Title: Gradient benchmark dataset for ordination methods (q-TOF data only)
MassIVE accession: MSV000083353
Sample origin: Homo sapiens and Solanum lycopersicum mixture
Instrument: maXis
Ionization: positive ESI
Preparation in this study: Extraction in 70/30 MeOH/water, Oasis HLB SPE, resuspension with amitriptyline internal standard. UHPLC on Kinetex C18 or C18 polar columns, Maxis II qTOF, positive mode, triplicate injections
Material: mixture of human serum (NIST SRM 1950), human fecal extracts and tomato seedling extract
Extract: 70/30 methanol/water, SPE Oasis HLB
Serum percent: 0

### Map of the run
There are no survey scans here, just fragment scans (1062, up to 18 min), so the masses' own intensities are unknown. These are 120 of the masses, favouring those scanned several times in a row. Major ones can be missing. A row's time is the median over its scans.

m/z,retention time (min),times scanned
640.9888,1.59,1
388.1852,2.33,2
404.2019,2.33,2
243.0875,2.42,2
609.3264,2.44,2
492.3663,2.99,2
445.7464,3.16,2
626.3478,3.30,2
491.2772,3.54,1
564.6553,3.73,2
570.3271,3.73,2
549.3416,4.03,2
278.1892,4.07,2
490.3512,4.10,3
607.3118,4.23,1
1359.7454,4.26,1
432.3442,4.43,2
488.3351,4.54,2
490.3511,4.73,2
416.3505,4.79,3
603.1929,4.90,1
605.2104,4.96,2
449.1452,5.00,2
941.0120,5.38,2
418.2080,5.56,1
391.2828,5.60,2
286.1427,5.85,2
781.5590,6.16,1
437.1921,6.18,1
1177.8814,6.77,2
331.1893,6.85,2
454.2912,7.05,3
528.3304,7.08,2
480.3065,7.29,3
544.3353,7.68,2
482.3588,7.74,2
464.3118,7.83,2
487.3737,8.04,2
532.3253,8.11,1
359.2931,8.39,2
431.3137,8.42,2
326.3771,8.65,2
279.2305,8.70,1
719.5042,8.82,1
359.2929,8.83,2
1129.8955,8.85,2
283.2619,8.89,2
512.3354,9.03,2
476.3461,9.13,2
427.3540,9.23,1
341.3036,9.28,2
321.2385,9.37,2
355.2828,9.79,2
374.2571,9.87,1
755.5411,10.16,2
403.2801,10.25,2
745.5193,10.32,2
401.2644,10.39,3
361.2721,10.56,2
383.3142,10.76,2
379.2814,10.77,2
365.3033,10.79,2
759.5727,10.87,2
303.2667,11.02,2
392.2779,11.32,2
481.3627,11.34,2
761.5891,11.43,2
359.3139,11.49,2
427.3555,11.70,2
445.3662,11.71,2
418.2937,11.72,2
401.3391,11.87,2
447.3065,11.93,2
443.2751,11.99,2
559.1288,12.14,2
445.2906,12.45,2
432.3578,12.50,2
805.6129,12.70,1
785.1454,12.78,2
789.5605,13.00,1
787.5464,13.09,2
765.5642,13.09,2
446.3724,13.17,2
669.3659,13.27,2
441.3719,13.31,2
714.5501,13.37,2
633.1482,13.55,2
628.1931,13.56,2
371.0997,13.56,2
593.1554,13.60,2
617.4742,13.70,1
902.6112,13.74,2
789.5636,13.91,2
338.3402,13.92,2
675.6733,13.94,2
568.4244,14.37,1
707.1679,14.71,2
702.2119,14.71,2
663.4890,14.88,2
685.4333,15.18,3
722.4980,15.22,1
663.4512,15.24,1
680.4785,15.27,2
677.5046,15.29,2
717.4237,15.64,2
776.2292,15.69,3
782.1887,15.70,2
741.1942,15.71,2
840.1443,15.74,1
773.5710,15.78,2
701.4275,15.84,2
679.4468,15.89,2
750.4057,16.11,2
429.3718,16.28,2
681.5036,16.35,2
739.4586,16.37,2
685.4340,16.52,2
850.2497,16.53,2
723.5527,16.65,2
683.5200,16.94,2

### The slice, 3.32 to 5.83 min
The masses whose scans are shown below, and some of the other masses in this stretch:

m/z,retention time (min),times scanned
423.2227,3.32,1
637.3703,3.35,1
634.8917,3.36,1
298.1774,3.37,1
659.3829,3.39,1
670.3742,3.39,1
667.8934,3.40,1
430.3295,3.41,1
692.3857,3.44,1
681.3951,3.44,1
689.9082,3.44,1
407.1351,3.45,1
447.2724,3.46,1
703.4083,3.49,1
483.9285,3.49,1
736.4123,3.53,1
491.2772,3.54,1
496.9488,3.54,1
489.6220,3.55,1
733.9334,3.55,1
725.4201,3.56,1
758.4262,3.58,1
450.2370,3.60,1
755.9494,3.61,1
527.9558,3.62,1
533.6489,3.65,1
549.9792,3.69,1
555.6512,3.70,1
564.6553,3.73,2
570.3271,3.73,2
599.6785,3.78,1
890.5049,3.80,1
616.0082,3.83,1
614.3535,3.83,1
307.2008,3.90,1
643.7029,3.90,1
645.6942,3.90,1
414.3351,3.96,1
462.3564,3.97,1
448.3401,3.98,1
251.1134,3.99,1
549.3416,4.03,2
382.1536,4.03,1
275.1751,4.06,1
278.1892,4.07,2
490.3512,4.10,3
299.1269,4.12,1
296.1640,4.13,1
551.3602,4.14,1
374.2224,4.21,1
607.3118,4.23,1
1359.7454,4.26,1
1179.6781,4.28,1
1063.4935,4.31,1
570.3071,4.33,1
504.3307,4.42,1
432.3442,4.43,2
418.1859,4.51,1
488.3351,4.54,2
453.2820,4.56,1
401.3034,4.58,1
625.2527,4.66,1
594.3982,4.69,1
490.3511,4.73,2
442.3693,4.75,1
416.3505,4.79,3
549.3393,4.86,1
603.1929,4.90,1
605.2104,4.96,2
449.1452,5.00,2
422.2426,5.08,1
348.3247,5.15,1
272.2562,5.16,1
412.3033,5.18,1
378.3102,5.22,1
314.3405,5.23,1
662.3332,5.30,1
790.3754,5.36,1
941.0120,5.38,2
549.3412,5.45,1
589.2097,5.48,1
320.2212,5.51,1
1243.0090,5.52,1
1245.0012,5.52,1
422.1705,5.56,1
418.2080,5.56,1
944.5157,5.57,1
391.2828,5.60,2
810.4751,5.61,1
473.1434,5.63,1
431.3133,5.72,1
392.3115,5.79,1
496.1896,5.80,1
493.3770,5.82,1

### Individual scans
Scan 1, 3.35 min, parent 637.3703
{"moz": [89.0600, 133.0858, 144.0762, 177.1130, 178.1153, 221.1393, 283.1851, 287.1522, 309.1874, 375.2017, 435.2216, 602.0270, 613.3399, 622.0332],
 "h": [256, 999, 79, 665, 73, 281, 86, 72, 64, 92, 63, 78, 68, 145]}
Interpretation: Small ions: 144.0762 C5H10N3O2+, 133.0858 C6H13O3+, 89.0600 C4H9O2+. Commonly read as 133.0858 (polyethylene glycol unit), 89.0600 (polyethylene glycol unit), though other structures fit. No formula scored well. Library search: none.

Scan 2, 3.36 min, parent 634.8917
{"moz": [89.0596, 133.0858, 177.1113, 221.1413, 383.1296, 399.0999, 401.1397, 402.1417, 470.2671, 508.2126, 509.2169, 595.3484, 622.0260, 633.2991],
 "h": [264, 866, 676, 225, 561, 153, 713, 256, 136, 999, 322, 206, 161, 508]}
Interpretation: Small ions: 133.0858 C6H13O3+, 89.0596 C4H9O2+. Commonly read as 133.0858 (polyethylene glycol unit), 89.0596 (polyethylene glycol unit), though other structures fit. No formula scored well. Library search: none.

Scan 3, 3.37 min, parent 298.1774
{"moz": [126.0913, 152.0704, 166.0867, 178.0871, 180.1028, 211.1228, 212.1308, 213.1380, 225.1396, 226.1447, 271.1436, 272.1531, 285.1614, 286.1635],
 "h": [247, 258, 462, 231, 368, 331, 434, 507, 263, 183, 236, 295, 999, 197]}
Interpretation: Small ions: 152.0704 C8H10NO2+, 126.0913 C7H12NO+. No formula scored well. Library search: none.

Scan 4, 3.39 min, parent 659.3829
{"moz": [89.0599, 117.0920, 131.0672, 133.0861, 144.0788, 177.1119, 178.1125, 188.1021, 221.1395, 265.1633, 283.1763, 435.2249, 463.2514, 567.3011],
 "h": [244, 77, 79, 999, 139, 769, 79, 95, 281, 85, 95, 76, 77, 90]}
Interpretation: Small ions: 133.0861 C6H13O3+, 89.0599 C4H9O2+. Commonly read as 133.0861 (polyethylene glycol unit), 89.0599 (polyethylene glycol unit), though other structures fit. No formula scored well. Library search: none.

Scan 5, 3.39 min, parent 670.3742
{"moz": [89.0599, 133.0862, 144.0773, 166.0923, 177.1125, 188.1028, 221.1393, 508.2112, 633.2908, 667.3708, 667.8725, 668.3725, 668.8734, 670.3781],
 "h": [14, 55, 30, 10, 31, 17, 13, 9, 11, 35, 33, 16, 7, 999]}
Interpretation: Ion formula probably C32H57NNaO12+. This ion alone may not settle the call.

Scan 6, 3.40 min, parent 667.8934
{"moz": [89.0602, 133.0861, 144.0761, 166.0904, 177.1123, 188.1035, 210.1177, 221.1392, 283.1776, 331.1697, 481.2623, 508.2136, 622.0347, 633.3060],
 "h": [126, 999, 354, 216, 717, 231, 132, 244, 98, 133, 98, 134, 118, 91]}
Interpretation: Small ions: 144.0761 C5H10N3O2+, 133.0861 C6H13O3+, 89.0602 C4H9O2+. Commonly read as 133.0861 (polyethylene glycol unit), though other structures fit. No formula scored well. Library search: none.

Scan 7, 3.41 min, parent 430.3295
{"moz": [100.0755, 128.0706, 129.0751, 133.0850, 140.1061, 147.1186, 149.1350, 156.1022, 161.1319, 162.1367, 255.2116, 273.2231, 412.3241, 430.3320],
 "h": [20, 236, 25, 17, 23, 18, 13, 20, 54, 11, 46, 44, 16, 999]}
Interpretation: Ion formula probably C27H44NO3+. A better scan would help confirm this. Estimated probability 0.89.
Assigned peaks:
100.0755 C5H10NO+
128.0706 C6H10NO2+
140.1061 C8H14NO+
156.1022 C8H14NO2+
161.1319 C12H17+
430.3320 precursor

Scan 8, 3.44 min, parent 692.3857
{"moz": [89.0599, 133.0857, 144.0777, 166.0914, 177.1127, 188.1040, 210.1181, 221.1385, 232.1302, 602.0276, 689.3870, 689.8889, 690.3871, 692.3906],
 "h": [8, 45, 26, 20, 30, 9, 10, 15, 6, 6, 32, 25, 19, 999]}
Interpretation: Small ions: 133.0857 C6H13O3+, 89.0599 C4H9O2+. Commonly read as 133.0857 (polyethylene glycol unit), 89.0599 (polyethylene glycol unit), though other structures fit. No formula scored well. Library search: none.

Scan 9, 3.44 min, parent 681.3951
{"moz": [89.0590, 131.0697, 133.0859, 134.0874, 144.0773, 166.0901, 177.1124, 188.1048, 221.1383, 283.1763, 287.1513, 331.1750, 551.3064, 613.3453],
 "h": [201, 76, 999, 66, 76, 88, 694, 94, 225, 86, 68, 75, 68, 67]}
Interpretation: Small ions: 133.0859 C6H13O3+, 89.0590 C4H9O2+. Commonly read as 133.0859 (polyethylene glycol unit), 89.0590 (polyethylene glycol unit), though other structures fit. No formula scored well. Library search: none.

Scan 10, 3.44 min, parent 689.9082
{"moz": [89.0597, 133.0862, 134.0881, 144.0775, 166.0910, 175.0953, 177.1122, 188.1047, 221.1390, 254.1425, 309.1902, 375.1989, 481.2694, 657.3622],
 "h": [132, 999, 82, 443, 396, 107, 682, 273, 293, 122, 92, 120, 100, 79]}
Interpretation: Small ions: 133.0862 C6H13O3+, 89.0597 C4H9O2+. Commonly read as 133.0862 (polyethylene glycol unit), though other structures fit. No formula scored well. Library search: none.

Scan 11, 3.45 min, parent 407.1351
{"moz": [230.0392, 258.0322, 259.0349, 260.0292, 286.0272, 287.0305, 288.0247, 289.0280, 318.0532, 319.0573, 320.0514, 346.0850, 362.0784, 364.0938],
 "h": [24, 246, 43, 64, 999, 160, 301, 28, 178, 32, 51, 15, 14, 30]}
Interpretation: C20H23ClN2O5, seen as [M+H]+; assigned to Amlodipine metabolite M9, CCOC(=O)c1c(COCCN)nc(C)c(C(=O)OC)c1-c1ccccc1Cl. Much of the strong signal is not assigned to this ion.

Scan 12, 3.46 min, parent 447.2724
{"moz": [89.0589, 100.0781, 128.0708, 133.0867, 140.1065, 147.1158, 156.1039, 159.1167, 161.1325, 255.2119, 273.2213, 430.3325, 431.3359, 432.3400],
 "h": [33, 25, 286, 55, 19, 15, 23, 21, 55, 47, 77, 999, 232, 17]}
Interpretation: Small ions: 161.1325 C12H17+, 128.0708 C6H10NO2+. No formula scored well. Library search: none.

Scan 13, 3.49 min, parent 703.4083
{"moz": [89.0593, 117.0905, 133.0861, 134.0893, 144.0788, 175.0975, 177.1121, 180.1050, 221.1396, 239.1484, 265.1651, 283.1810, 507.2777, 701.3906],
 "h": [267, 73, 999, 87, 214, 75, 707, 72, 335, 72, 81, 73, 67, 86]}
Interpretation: Small ions: 133.0861 C6H13O3+, 89.0593 C4H9O2+. Commonly read as 133.0861 (polyethylene glycol unit), 89.0593 (polyethylene glycol unit), though other structures fit. No formula scored well. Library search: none.

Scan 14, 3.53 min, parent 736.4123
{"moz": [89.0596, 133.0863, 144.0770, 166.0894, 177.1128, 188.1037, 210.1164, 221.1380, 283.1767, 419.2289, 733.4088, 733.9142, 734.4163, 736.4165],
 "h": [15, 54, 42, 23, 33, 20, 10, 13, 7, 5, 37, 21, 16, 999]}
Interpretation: Small ions: 133.0863 C6H13O3+, 89.0596 C4H9O2+. Commonly read as 133.0863 (polyethylene glycol unit), 89.0596 (polyethylene glycol unit), though other structures fit. No formula scored well. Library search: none.

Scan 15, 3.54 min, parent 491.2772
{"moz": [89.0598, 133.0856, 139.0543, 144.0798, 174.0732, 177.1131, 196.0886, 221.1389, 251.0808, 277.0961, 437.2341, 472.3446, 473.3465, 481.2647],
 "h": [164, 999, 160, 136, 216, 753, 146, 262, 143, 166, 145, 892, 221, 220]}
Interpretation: Small ions: 144.0798 C10H10N+, 133.0856 C6H13O3+, 89.0598 C4H9O2+. Commonly read as 133.0856 (polyethylene glycol unit), 89.0598 (polyethylene glycol unit), though other structures fit. No formula scored well. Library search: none.

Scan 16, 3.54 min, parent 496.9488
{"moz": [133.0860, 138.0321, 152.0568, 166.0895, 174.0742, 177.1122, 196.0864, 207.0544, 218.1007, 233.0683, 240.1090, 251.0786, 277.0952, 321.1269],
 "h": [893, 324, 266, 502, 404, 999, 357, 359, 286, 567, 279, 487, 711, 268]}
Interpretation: Small ions: 133.0860 C6H13O3+. Commonly read as 133.0860 (polyethylene glycol unit), though other structures fit. No formula scored well. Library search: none.

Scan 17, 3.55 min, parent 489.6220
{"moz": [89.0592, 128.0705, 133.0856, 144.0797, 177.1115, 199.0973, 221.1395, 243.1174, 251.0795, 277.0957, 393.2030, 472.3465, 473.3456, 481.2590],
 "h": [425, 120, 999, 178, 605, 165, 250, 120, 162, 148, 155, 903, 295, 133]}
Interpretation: Small ions: 144.0797 C10H10N+, 133.0856 C6H13O3+, 128.0705 C6H10NO2+, 89.0592 C4H9O2+. Commonly read as 133.0856 (polyethylene glycol unit), 89.0592 (polyethylene glycol unit), though other structures fit. No formula scored well. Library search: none.

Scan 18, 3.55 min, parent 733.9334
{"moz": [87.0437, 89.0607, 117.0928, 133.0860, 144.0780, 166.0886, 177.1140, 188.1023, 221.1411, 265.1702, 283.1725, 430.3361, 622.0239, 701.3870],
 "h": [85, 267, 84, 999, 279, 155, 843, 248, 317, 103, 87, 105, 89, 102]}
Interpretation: Small ions: 133.0860 C6H13O3+, 87.0437 C4H7O2+. Commonly read as 133.0860 (polyethylene glycol unit), though other structures fit. No formula scored well. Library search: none.

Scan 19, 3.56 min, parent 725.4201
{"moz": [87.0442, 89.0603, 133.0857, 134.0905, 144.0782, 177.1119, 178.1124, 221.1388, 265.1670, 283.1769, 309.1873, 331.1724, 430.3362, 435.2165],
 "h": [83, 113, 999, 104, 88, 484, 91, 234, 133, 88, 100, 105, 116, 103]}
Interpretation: Small ions: 133.0857 C6H13O3+, 87.0442 C4H7O2+. Commonly read as 133.0857 (polyethylene glycol unit), though other structures fit. No formula scored well. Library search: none.

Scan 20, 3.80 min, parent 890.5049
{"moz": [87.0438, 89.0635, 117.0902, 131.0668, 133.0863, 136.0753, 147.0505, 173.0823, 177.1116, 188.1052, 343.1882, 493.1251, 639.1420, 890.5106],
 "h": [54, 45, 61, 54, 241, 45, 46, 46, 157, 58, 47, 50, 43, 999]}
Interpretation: Small ions: 136.0753 C8H10NO+, 133.0863 C6H13O3+, 87.0438 C4H7O2+. Commonly read as 136.0753 (tyrosine immonium), 133.0863 (polyethylene glycol unit), though other structures fit. No formula scored well. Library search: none.

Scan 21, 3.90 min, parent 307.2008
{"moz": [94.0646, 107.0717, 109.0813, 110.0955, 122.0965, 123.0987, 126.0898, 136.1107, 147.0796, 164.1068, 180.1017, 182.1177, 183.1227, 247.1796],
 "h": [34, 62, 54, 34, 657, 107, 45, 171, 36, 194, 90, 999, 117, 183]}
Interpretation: Ion formula probably C17H27N2O3+. Estimated probability 0.51.
Assigned peaks:
122.0965 C8H12N+
164.1068 C10H14NO+
180.1017 C10H14NO2+
182.1177 C10H16NO2+
247.1796 C15H23N2O+

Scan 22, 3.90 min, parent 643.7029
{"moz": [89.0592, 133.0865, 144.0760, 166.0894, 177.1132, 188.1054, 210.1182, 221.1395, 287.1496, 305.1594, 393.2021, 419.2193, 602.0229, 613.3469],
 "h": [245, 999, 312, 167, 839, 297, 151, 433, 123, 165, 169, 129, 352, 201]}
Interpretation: Small ions: 144.0760 C5H10N3O2+, 89.0592 C4H9O2+. Commonly read as 89.0592 (polyethylene glycol unit), though other structures fit. No formula scored well. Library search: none.

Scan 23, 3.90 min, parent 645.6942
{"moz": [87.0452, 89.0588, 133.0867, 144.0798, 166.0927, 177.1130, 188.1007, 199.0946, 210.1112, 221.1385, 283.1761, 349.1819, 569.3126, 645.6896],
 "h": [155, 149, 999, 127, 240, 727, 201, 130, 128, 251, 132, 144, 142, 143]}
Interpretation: Small ions: 144.0798 C10H10N+, 89.0588 C4H9O2+. No formula scored well. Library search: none.

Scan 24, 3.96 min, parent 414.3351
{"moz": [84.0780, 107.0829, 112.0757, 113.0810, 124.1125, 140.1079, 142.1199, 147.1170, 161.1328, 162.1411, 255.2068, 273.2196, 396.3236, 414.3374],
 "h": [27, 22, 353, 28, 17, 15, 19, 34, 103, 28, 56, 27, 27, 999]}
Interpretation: C27H44NO2+; most likely C27H43NO2 as [M+H]+. No structure assigned. Estimated probability 0.82. Likely class: Steroids and steroid derivatives.
Candidates for C27H43NO2 [M+H]+, with the chance of each:
CC1C=CC2(NC1)OC1CC3C4CCC5CC(O)CCC5(C)C4CCC3(C)C1C2C (in silico): 16%
CC1CNC2=C(C1)OC1CC3C4CCC5CC(O)CCC5(C)C4CCC3(C)C1C2C: 10%
CC1CN=C(C(C)C2CCC3C4CCC5CC(O)CCC5(C)C4CCC23C)C(=O)C1: 3%
none of these: 71%
Assigned peaks:
112.0757 C6H10NO+
124.1125 C8H14N+
147.1170 C11H15+
161.1328 C12H17+
273.2196 C19H29O+
396.3236 C27H42NO+
414.3374 precursor

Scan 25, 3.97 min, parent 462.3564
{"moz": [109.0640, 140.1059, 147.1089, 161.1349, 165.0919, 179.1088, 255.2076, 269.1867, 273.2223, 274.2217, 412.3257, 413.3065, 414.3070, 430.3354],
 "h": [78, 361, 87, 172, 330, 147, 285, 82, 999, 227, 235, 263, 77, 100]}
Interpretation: Composition C28H48NO4+; not identified further.

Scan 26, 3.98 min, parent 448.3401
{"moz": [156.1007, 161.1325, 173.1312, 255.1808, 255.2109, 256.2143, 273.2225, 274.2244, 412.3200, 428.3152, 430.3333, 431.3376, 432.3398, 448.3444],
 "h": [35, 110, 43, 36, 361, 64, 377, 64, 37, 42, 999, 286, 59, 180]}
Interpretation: Composition C27H46NO4+; not identified further. A better scan would help confirm this.

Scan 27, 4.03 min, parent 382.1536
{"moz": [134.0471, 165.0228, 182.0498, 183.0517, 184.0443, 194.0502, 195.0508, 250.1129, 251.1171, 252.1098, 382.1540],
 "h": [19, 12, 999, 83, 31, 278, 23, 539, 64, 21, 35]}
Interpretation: [M+H]+ of C16H23N5O4S, probably CSc1nc(NCC=C(C)C)c2ncn(C3OC(CO)C(O)C3O)c2n1. Estimated probability 0.75. Likely class: Purine nucleosides.
Candidates for C16H23N5O4S [M+H]+, with the chance of each:
CSc1nc(NCC=C(C)C)c2ncn(C3OC(CO)C(O)C3O)c2n1: 75%
none of these: 25%
Assigned peaks:
182.0498 C6H8N5S+
194.0502 C9H10N2OS+•
250.1129 C13H18N2OS+•
382.1540 precursor

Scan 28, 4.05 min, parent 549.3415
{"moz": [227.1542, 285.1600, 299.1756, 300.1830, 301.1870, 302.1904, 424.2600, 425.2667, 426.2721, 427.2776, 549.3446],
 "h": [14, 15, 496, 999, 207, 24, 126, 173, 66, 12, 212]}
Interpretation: C32H45N4O4+; most likely C32H44N4O4 as [M+H]+. No structure assigned. A better scan would help confirm this. Estimated probability 0.89.
Assigned peaks:
299.1756 C18H23N2O2+
300.1830 C18H24N2O2+•
425.2667 C27H37O4+
549.3446 precursor

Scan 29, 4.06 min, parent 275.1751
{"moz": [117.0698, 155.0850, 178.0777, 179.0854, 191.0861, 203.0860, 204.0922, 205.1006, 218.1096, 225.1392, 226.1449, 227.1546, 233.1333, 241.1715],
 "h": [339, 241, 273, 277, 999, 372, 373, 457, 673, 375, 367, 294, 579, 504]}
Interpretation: Small ions: 155.0850 C12H11+, 117.0698 C9H9+. No formula scored well. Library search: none.

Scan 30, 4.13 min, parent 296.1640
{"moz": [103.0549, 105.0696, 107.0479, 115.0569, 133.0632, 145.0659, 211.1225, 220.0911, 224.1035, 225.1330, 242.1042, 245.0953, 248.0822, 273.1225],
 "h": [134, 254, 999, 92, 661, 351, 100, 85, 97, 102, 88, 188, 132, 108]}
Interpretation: Small ions: 105.0696 C8H9+. No formula scored well. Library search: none.

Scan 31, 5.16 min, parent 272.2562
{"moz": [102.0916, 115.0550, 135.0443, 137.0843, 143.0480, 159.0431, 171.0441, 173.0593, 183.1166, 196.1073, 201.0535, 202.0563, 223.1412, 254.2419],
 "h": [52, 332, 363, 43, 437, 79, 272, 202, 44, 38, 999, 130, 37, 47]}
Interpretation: Ion formula probably C16H34NO2+. A better scan would help confirm this. Much of the strong signal is not assigned to this ion.

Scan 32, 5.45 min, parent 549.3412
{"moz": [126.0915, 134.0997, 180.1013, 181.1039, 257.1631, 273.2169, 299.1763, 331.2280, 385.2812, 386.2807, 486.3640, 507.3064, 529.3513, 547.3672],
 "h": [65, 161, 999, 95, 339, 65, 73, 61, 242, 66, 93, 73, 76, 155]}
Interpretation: Small ions: 126.0915 C7H12NO+. No formula scored well. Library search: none.

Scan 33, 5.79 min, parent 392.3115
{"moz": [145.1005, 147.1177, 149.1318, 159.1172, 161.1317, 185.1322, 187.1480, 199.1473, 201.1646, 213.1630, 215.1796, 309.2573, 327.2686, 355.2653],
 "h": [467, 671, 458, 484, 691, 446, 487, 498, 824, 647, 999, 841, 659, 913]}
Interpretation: Small ions: 161.1317 C12H17+, 149.1318 C11H17+, 145.1005 C11H13+. No formula scored well. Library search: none.

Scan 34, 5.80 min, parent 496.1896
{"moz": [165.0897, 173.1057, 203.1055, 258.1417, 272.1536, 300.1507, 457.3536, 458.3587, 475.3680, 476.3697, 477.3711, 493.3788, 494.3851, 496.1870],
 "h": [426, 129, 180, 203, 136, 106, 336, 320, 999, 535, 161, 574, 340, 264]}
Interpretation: No formula scored well. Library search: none.

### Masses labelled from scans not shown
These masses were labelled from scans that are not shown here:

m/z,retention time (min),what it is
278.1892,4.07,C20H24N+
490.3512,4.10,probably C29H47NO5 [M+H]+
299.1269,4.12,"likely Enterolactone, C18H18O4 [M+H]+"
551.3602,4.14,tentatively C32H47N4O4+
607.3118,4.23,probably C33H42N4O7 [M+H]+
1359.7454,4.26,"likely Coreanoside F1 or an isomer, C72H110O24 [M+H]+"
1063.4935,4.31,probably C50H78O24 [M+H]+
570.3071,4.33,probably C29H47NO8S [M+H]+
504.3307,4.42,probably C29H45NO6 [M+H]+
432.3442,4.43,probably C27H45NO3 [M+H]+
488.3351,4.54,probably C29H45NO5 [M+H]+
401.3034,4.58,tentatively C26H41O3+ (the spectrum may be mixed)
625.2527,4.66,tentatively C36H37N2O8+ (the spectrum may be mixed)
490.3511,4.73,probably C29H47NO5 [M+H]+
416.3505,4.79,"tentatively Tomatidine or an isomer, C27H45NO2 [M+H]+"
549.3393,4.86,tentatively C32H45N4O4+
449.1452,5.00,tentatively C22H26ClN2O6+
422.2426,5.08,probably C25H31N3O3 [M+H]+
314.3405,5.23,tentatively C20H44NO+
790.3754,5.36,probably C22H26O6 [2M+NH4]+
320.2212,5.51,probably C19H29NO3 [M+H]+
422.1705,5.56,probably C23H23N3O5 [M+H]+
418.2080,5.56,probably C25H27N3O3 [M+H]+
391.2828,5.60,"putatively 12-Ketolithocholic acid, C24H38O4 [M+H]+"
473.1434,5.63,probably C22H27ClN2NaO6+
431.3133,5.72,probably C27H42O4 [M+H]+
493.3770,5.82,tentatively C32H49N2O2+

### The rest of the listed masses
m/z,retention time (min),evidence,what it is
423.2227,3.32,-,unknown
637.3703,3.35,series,"likely an ethoxylated polymer, one of a series 44.026 Da apart in neutral mass"
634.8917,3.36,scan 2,unknown
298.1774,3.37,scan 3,unknown
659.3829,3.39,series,"likely an ethoxylated polymer, one of a series 44.026 Da apart in neutral mass"
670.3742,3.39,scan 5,"tentatively C32H57NNaO12+, in a PEG-type series, so probably a contaminant"
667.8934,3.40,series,"likely an ethoxylated polymer, one of a series 44.026 Da apart in neutral mass"
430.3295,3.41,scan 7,tentatively C27H44NO3+
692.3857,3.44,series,"likely an ethoxylated polymer, one of a series 44.026 Da apart in neutral mass"
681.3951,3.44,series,"likely an ethoxylated polymer, one of a series 44.026 Da apart in neutral mass"
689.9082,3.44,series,"likely an ethoxylated polymer, one of a series 44.026 Da apart in neutral mass"
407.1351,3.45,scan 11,"likely Amlodipine metabolite M9, C20H23ClN2O5 [M+H]+ (the spectrum may be mixed)"
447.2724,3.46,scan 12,unknown
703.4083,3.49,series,"likely an ethoxylated polymer, one of a series 44.026 Da apart in neutral mass"
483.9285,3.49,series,"likely an ethoxylated polymer, one of a series 44.026 Da apart in neutral mass"
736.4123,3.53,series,"likely an ethoxylated polymer, one of a series 44.026 Da apart in neutral mass"
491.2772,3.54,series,"likely an ethoxylated polymer, one of a series 44.026 Da apart in neutral mass"
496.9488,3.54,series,"likely an ethoxylated polymer, one of a series 44.026 Da apart in neutral mass"
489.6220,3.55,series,"likely an ethoxylated polymer, one of a series 44.026 Da apart in neutral mass"
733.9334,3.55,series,"likely an ethoxylated polymer, one of a series 44.026 Da apart in neutral mass"
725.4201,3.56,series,"likely an ethoxylated polymer, one of a series 44.026 Da apart in neutral mass"
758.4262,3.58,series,"likely an ethoxylated polymer, one of a series 44.026 Da apart in neutral mass"
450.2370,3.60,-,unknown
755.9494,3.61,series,"likely an ethoxylated polymer, one of a series 44.026 Da apart in neutral mass"
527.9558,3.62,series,"likely an ethoxylated polymer, one of a series 44.026 Da apart in neutral mass"
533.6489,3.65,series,"likely an ethoxylated polymer, one of a series 44.026 Da apart in neutral mass"
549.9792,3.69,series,"likely an ethoxylated polymer, one of a series 44.026 Da apart in neutral mass"
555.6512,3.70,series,"likely an ethoxylated polymer, one of a series 44.026 Da apart in neutral mass"
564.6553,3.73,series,"likely an ethoxylated polymer, one of a series 44.026 Da apart in neutral mass"
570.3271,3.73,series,"likely an ethoxylated polymer, one of a series 44.026 Da apart in neutral mass"
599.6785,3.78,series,"likely an ethoxylated polymer, one of a series 44.026 Da apart in neutral mass"
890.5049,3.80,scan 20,unknown
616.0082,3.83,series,"likely an ethoxylated polymer, one of a series 44.026 Da apart in neutral mass"
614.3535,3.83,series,"likely an ethoxylated polymer, one of a series 44.026 Da apart in neutral mass"
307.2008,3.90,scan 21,tentatively C17H27N2O3+
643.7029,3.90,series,"likely an ethoxylated polymer, one of a series 44.026 Da apart in neutral mass"
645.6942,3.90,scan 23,unknown
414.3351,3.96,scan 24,probably C27H43NO2 [M+H]+
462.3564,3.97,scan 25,probably C28H48NO4+
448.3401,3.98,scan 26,probably C27H46NO4+
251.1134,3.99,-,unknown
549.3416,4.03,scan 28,probably C32H44N4O4 [M+H]+
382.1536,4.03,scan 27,"likely CSc1nc(NCC=C(C)C)c2ncn(C3OC(CO)C(O)C3O)c2n1, C16H23N5O4S [M+H]+"
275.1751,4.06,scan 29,unknown
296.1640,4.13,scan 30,unknown
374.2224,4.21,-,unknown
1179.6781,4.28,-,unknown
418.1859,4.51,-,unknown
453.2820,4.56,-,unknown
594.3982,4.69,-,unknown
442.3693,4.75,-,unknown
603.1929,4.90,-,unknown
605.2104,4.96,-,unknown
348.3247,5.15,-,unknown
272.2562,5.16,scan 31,tentatively C16H34NO2+ (the spectrum may be mixed)
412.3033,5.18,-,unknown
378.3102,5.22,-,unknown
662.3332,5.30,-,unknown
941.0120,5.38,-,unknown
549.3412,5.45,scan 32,unknown
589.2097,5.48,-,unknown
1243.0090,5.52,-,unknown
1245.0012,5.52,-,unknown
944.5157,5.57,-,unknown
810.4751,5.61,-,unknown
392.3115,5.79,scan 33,unknown
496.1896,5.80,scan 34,unknown